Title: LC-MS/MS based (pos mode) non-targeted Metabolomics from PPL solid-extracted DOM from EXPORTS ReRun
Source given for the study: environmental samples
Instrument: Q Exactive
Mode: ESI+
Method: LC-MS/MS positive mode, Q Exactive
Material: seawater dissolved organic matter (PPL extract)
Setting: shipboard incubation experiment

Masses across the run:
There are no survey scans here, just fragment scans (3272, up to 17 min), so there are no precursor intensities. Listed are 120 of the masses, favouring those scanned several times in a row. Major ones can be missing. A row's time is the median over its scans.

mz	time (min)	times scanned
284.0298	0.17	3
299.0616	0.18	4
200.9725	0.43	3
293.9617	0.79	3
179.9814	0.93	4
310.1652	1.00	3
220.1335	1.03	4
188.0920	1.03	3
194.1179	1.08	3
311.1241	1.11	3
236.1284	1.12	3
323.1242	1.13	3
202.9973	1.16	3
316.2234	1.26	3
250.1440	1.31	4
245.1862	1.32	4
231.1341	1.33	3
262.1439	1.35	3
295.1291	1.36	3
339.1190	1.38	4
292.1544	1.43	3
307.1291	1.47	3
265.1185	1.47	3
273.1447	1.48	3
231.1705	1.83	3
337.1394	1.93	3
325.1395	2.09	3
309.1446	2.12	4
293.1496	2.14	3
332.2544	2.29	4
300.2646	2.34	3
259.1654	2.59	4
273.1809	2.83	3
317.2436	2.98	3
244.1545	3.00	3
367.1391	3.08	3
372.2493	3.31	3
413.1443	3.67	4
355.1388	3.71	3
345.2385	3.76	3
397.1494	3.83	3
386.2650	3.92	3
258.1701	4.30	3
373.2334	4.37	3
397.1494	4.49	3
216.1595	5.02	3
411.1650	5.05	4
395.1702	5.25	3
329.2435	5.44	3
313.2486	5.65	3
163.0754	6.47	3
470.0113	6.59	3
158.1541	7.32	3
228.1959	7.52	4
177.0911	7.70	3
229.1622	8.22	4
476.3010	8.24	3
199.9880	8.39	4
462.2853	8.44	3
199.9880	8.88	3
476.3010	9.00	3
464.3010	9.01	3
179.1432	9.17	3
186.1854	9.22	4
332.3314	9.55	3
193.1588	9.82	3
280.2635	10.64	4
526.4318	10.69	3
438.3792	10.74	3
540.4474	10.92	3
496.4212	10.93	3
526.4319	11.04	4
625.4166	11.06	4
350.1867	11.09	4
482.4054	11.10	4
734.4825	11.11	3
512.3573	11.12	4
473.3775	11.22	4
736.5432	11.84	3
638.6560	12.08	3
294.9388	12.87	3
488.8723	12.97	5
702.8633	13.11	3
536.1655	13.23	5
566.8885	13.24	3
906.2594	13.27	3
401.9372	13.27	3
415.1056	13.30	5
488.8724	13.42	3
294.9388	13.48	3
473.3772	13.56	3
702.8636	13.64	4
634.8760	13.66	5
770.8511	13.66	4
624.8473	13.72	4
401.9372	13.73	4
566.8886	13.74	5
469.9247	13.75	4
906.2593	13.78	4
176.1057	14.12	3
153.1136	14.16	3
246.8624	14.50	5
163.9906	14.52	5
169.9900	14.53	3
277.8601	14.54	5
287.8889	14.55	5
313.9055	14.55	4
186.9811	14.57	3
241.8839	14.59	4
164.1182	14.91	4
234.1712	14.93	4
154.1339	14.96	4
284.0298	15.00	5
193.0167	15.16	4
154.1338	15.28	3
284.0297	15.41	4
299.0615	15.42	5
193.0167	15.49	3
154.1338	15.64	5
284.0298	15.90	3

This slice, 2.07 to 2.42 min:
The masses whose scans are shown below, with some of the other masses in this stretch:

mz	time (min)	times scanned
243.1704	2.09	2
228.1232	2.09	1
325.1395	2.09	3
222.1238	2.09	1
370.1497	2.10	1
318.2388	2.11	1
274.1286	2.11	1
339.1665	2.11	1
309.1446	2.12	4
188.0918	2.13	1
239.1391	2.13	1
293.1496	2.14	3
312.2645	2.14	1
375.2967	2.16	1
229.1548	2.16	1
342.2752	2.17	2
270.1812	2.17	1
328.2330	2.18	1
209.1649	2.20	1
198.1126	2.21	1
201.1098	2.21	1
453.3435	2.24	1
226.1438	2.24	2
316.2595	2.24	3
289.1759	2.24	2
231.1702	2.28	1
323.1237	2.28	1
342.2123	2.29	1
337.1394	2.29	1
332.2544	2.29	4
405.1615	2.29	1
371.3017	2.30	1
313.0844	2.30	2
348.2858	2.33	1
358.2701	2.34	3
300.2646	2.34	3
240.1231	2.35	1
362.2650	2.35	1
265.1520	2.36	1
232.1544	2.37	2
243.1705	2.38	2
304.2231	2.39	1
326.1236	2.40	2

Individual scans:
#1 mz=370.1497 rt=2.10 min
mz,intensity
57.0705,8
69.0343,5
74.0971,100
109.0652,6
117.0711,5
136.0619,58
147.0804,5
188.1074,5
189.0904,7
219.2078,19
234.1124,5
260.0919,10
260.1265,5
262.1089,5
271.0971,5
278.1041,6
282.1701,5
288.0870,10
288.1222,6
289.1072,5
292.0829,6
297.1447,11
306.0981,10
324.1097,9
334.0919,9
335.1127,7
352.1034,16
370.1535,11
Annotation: Tentative composition C17H24NO8+. This spectrum alone may not be enough to confirm it. Confidence 0.64.
Peak formulas, by exact mass: 57.0705 C4H9+; 69.0343 C4H5O+; 74.0971 C4H12N+; 109.0652 C7H9O+; 117.0711 C9H9+; 147.0804 C10H11O+; 188.1074 C12H14NO+; 234.1124 C13H16NO3+; 260.0919 C14H14NO4+; 262.1089 C14H16NO4+; 271.0971 C16H15O4+; 278.1041 C14H16NO5+ (C3H8O3 lost); 282.1701 C15H24NO4+ (C2O4 lost); 288.0870 C15H14NO5+; 289.1072 C16H17O5+; 292.0829 C14H14NO6+; 306.0981 C15H16NO6+; 324.1097 C15H18NO7+ (C2H6O lost); 335.1127 C17H19O7+ (H2O + NH3 lost); 370.1535 C17H24NO8+ (precursor)

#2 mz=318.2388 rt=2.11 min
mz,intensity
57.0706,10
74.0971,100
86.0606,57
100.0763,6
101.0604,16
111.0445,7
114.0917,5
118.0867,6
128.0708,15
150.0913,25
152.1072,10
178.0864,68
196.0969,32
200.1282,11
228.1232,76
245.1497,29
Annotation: Tentative composition C15H32N3O4+. Confidence 0.54.
Peak formulas, by exact mass: 57.0706 C4H9+; 74.0971 C4H12N+; 86.0606 C4H8NO+; 100.0763 C5H10NO+; 101.0604 C5H9O2+; 111.0445 C6H7O2+; 114.0917 C6H12NO+; 118.0867 C5H12NO2+; 128.0708 C6H10NO2+; 150.0913 C9H12NO+; 152.1072 C9H14NO+; 200.1282 C10H18NO3+; 245.1497 C11H21N2O4+ (C4H11N lost)

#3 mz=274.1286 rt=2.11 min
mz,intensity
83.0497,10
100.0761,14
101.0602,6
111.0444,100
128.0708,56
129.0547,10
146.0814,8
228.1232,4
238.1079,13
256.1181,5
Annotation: Likely formula C12H19NO6 ([M+H]+, ion C12H20NO6+). Confidence 0.96.
Peak formulas, by exact mass: 83.0497 C5H7O+; 100.0761 C5H10NO+; 101.0602 C5H9O2+; 111.0444 C6H7O2+; 128.0708 C6H10NO2+; 129.0547 C6H9O3+; 146.0814 C6H12NO3+; 228.1232 C11H18NO4+ (CH2O2 lost); 238.1079 C12H16NO4+ (2 H2O lost); 256.1181 C12H18NO5+ (H2O lost)

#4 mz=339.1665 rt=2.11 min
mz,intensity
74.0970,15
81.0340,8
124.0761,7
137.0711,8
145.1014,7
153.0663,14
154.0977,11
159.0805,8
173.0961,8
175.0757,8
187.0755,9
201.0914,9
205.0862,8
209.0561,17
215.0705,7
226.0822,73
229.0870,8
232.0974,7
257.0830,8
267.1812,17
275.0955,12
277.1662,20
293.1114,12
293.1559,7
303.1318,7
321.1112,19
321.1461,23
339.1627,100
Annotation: Small ions: 159.0805 C11H11O+, 154.0977 C7H12N3O+, 153.0663 C7H9N2O2+, 145.1014 C11H13+, 137.0711 C7H9N2O+, 124.0761 C7H10NO+, 81.0340 C5H5O+, 74.0970 C4H12N+. No confident formula. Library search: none.

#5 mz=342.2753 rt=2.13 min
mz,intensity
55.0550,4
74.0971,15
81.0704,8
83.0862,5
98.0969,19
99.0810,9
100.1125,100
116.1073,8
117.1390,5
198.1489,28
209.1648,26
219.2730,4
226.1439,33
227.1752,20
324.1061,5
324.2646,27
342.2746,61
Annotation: Likely formula C18H35N3O3 ([M+H]+, ion C18H36N3O3+). Confidence 0.90. Class: Fatty Acyls.
Peak formulas, by exact mass: 55.0550 C4H7+; 74.0971 C4H12N+; 81.0704 C6H9+; 83.0862 C6H11+; 98.0969 C6H12N+; 99.0810 C6H11O+; 100.1125 C6H14N+; 116.1073 C6H14NO+; 117.1390 C6H17N2+; 198.1489 C11H20NO2+; 209.1648 C12H21N2O+; 226.1439 C12H20NO3+; 227.1752 C12H23N2O2+; 324.2646 C18H34N3O2+ (H2O lost); 342.2746 C18H36N3O3+ (precursor)

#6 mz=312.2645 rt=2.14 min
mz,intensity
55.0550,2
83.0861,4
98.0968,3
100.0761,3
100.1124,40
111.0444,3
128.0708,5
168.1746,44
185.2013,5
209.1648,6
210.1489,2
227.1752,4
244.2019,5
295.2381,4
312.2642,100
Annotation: Composition C17H34N3O2+; not identified further. Confidence 0.97.
Peak formulas, by exact mass: 55.0550 C4H7+; 83.0861 C6H11+; 98.0968 C6H12N+; 100.0761 C5H10NO+; 100.1124 C6H14N+; 111.0444 C6H7O2+; 128.0708 C6H10NO2+; 168.1746 C11H22N+; 185.2013 C11H25N2+; 209.1648 C12H21N2O+; 210.1489 C12H20NO2+; 227.1752 C12H23N2O2+ (C5H11N lost); 244.2019 C12H26N3O2+ (C5H8 lost); 295.2381 C17H31N2O2+ (NH3 lost); 312.2642 C17H34N3O2+ (precursor)

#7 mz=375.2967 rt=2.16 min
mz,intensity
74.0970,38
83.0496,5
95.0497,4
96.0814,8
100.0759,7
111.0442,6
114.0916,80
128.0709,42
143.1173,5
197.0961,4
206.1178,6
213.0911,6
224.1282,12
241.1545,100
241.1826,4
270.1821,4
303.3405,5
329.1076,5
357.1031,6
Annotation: Composition C18H39N4O4+; not identified further. Another ion of the same compound would help confirm this. Confidence 0.94.
Peak formulas, by exact mass: 74.0970 C4H12N+; 83.0496 C5H7O+; 95.0497 C6H7O+; 96.0814 C6H10N+; 100.0759 C5H10NO+; 111.0442 C6H7O2+; 114.0916 C6H12NO+; 128.0709 C6H10NO2+; 197.0961 C14H13O+; 206.1178 C12H16NO2+

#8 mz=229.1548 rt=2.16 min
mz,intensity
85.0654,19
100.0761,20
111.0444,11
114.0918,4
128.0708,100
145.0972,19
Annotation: Likely formula C11H20N2O3 ([M+H]+, ion C11H21N2O3+). Confidence 0.86.
Peak formulas, by exact mass: 85.0654 C5H9O+; 100.0761 C5H10NO+; 111.0444 C6H7O2+; 114.0918 C6H12NO+; 128.0708 C6H10NO2+; 145.0972 C6H13N2O2+ (C5H8O lost)

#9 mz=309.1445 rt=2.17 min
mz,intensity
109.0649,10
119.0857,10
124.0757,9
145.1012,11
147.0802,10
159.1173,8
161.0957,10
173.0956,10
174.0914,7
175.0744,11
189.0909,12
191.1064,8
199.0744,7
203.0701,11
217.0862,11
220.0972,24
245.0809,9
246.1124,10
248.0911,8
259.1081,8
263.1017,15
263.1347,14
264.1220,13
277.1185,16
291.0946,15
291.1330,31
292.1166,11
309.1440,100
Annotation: Tentative composition C15H21N2O5+. A better scan would help confirm this. Confidence 0.82.
Peak formulas, by exact mass: 109.0649 C7H9O+; 119.0857 C9H11+; 124.0757 C7H10NO+; 145.1012 C11H13+; 147.0802 C10H11O+; 159.1173 C12H15+; 161.0957 C11H13O+; 174.0914 C11H12NO+; 189.0909 C12H13O2+; 191.1064 C12H15O2+; 203.0701 C12H11O3+; 217.0862 C13H13O3+ (C2H8N2O2 lost); 220.0972 C12H14NO3+ (C3H7NO2 lost); 245.0809 C14H13O4+; 246.1124 C14H16NO3+ (CH5NO2 lost); 259.1081 C14H15N2O3+; 277.1185 C14H17N2O4+ (CH4O lost); 309.1440 C15H21N2O5+ (precursor)

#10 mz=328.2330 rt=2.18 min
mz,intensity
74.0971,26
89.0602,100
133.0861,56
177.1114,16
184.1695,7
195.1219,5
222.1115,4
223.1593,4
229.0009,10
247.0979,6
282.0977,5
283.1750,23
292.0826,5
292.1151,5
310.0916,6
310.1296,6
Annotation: Tentative composition C14H34NO7+. A better scan would help confirm this. Confidence 0.76.
Peak formulas, by exact mass: 89.0602 C4H9O2+; 133.0861 C6H13O3+; 184.1695 C11H22NO+; 283.1750 C12H27O7+ (C2H7N lost)

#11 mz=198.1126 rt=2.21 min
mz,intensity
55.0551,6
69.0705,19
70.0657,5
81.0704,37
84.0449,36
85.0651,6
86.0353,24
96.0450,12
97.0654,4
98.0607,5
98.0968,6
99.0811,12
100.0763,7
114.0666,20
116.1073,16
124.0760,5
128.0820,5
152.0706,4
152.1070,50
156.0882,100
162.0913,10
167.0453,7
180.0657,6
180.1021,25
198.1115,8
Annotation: Composition C10H16NO3+; not identified further. Confidence 0.97.
Peak formulas, by exact mass: 55.0551 C4H7+; 69.0705 C5H9+; 70.0657 C4H8N+; 81.0704 C6H9+; 84.0449 C4H6NO+; 85.0651 C5H9O+; 96.0450 C5H6NO+; 97.0654 C6H9O+; 98.0607 C5H8NO+; 98.0968 C6H12N+; 99.0811 C6H11O+ (C4H5NO2 lost); 100.0763 C5H10NO+ (C5H6O2 lost); 116.1073 C6H14NO+ (C4H2O2 lost); 124.0760 C7H10NO+ (C3H6O2 lost); 152.0706 C8H10NO2+ (C2H6O lost); 152.1070 C9H14NO+ (CH2O2 lost); 162.0913 C10H12NO+ (2 H2O lost); 180.1021 C10H14NO2+ (H2O lost); 198.1115 C10H16NO3+ (precursor)

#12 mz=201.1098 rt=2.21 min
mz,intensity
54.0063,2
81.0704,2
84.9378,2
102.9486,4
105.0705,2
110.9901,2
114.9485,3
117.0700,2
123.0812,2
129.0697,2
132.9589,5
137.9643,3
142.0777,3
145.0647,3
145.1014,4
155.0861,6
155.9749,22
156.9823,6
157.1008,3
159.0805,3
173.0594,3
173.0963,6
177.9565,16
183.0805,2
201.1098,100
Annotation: Composition C8H18NaO4+; not identified further. Another ion of the same compound would help confirm this.

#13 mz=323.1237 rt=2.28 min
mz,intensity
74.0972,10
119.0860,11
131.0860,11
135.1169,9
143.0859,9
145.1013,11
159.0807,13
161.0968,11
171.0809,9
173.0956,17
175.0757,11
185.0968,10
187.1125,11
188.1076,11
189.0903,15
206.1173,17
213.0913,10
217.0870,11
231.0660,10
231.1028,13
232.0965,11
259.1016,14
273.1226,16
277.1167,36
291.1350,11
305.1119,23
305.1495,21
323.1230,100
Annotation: Tentative composition C15H19N2O6+. A better scan would help confirm this. Confidence 0.82.
Peak formulas, by exact mass: 74.0972 C4H12N+; 119.0860 C9H11+; 131.0860 C10H11+; 135.1169 C10H15+; 143.0859 C11H11+; 145.1013 C11H13+; 159.0807 C11H11O+; 161.0968 C11H13O+; 171.0809 C12H11O+; 175.0757 C11H11O2+; 185.0968 C13H13O+; 187.1125 C13H15O+; 188.1076 C12H14NO+; 206.1173 C12H16NO2+; 213.0913 C14H13O2+; 217.0870 C13H13O3+; 231.0660 C13H11O4+ (C2H8N2O2 lost); 231.1028 C14H15O3+ (CH4N2O3 lost); 323.1230 C15H19N2O6+ (precursor)

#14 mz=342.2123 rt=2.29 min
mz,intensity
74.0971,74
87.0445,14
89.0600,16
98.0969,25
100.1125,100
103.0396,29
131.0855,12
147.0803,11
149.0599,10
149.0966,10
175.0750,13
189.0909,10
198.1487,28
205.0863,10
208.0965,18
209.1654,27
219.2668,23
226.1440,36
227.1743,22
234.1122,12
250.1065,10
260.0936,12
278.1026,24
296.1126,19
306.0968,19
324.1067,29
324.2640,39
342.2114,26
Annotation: Tentative composition C14H32NO8+. A better scan would help confirm this. Confidence 0.84.
Peak formulas, by exact mass: 87.0445 C4H7O2+; 89.0600 C4H9O2+; 103.0396 C4H7O3+; 131.0855 C10H11+; 147.0803 C10H11O+; 149.0599 C9H9O2+; 149.0966 C10H13O+; 175.0750 C11H11O2+; 198.1487 C11H20NO2+; 226.1440 C12H20NO3+; 342.2114 C14H32NO8+ (precursor)

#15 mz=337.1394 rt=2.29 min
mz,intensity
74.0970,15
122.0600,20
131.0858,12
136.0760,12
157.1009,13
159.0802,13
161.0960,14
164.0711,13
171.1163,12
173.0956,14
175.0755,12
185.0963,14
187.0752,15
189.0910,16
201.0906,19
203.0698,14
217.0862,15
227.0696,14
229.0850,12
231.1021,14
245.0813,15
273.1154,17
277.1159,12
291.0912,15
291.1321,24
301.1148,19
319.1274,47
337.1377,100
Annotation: Small ions: 136.0760 C8H10NO+, 131.0858 C10H11+, 122.0600 C7H8NO+, 74.0970 C4H12N+. No confident formula. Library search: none.

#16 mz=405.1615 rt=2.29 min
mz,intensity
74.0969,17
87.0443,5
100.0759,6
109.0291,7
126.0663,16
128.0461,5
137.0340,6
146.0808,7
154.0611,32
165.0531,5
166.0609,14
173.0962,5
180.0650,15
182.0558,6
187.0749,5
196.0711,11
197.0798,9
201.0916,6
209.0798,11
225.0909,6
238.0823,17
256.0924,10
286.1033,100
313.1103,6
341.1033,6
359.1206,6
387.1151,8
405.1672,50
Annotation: Small ions: 173.0962 C12H13O+, 154.0611 C6H8N3O2+, 126.0663 C5H8N3O+, 109.0291 C6H5O2+, 100.0759 C5H10NO+, 87.0443 C4H7O2+, 74.0969 C4H12N+. No confident formula. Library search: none.

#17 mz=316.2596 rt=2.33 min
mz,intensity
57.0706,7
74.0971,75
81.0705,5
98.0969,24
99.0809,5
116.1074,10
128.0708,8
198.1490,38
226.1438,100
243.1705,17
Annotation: Tentative composition C16H34N3O3+. Another ion of the same compound would help confirm this. Confidence 0.58.
Peak formulas, by exact mass: 57.0706 C4H9+; 74.0971 C4H12N+; 81.0705 C6H9+; 98.0969 C6H12N+; 99.0809 C6H11O+; 116.1074 C6H14NO+; 128.0708 C6H10NO2+; 198.1490 C11H20NO2+; 243.1705 C12H23N2O3+ (C4H11N lost)

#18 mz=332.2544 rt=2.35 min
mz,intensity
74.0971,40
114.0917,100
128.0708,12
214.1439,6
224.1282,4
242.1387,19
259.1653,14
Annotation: Tentative composition C16H34N3O4+. Confidence 0.61.
Peak formulas, by exact mass: 74.0971 C4H12N+; 114.0917 C6H12NO+; 128.0708 C6H10NO2+; 214.1439 C11H20NO3+; 259.1653 C12H23N2O4+ (C4H11N lost)

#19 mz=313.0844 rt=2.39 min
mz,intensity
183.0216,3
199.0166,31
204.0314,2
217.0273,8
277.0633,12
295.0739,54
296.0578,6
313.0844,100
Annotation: Neutral losses: NH3 to 296.0578, H2O to 295.0739, 2 H2O to 277.0633. No confident formula. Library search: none.

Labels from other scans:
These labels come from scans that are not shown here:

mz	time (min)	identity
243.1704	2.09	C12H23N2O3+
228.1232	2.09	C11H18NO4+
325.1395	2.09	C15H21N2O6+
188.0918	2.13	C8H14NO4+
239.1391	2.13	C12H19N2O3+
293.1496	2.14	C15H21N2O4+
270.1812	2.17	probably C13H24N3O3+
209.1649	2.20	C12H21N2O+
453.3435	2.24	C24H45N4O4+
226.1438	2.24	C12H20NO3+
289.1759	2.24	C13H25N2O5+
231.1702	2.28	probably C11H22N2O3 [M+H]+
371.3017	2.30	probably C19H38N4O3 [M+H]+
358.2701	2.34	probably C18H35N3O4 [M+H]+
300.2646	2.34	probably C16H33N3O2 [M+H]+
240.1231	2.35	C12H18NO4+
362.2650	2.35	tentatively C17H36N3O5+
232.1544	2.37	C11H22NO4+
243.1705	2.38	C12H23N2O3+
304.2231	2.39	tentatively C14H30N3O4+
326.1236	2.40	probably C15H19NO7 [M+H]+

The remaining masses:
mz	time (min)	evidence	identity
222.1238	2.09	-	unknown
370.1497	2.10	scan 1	tentatively C17H24NO8+
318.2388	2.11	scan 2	tentatively C15H32N3O4+
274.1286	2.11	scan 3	probably C12H19NO6 [M+H]+
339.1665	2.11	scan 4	unknown
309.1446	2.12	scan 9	tentatively C15H21N2O5+
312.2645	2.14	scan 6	C17H34N3O2+
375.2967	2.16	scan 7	probably C18H39N4O4+
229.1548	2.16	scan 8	probably C11H20N2O3 [M+H]+
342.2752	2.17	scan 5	probably C18H35N3O3 [M+H]+
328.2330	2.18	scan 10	tentatively C14H34NO7+
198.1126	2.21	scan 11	C10H16NO3+
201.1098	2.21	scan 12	probably C8H18NaO4+
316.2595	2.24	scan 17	tentatively C16H34N3O3+
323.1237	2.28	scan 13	tentatively C15H19N2O6+
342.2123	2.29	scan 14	tentatively C14H32NO8+
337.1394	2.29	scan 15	unknown
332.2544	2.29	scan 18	tentatively C16H34N3O4+
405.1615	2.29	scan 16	unknown
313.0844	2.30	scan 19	unknown
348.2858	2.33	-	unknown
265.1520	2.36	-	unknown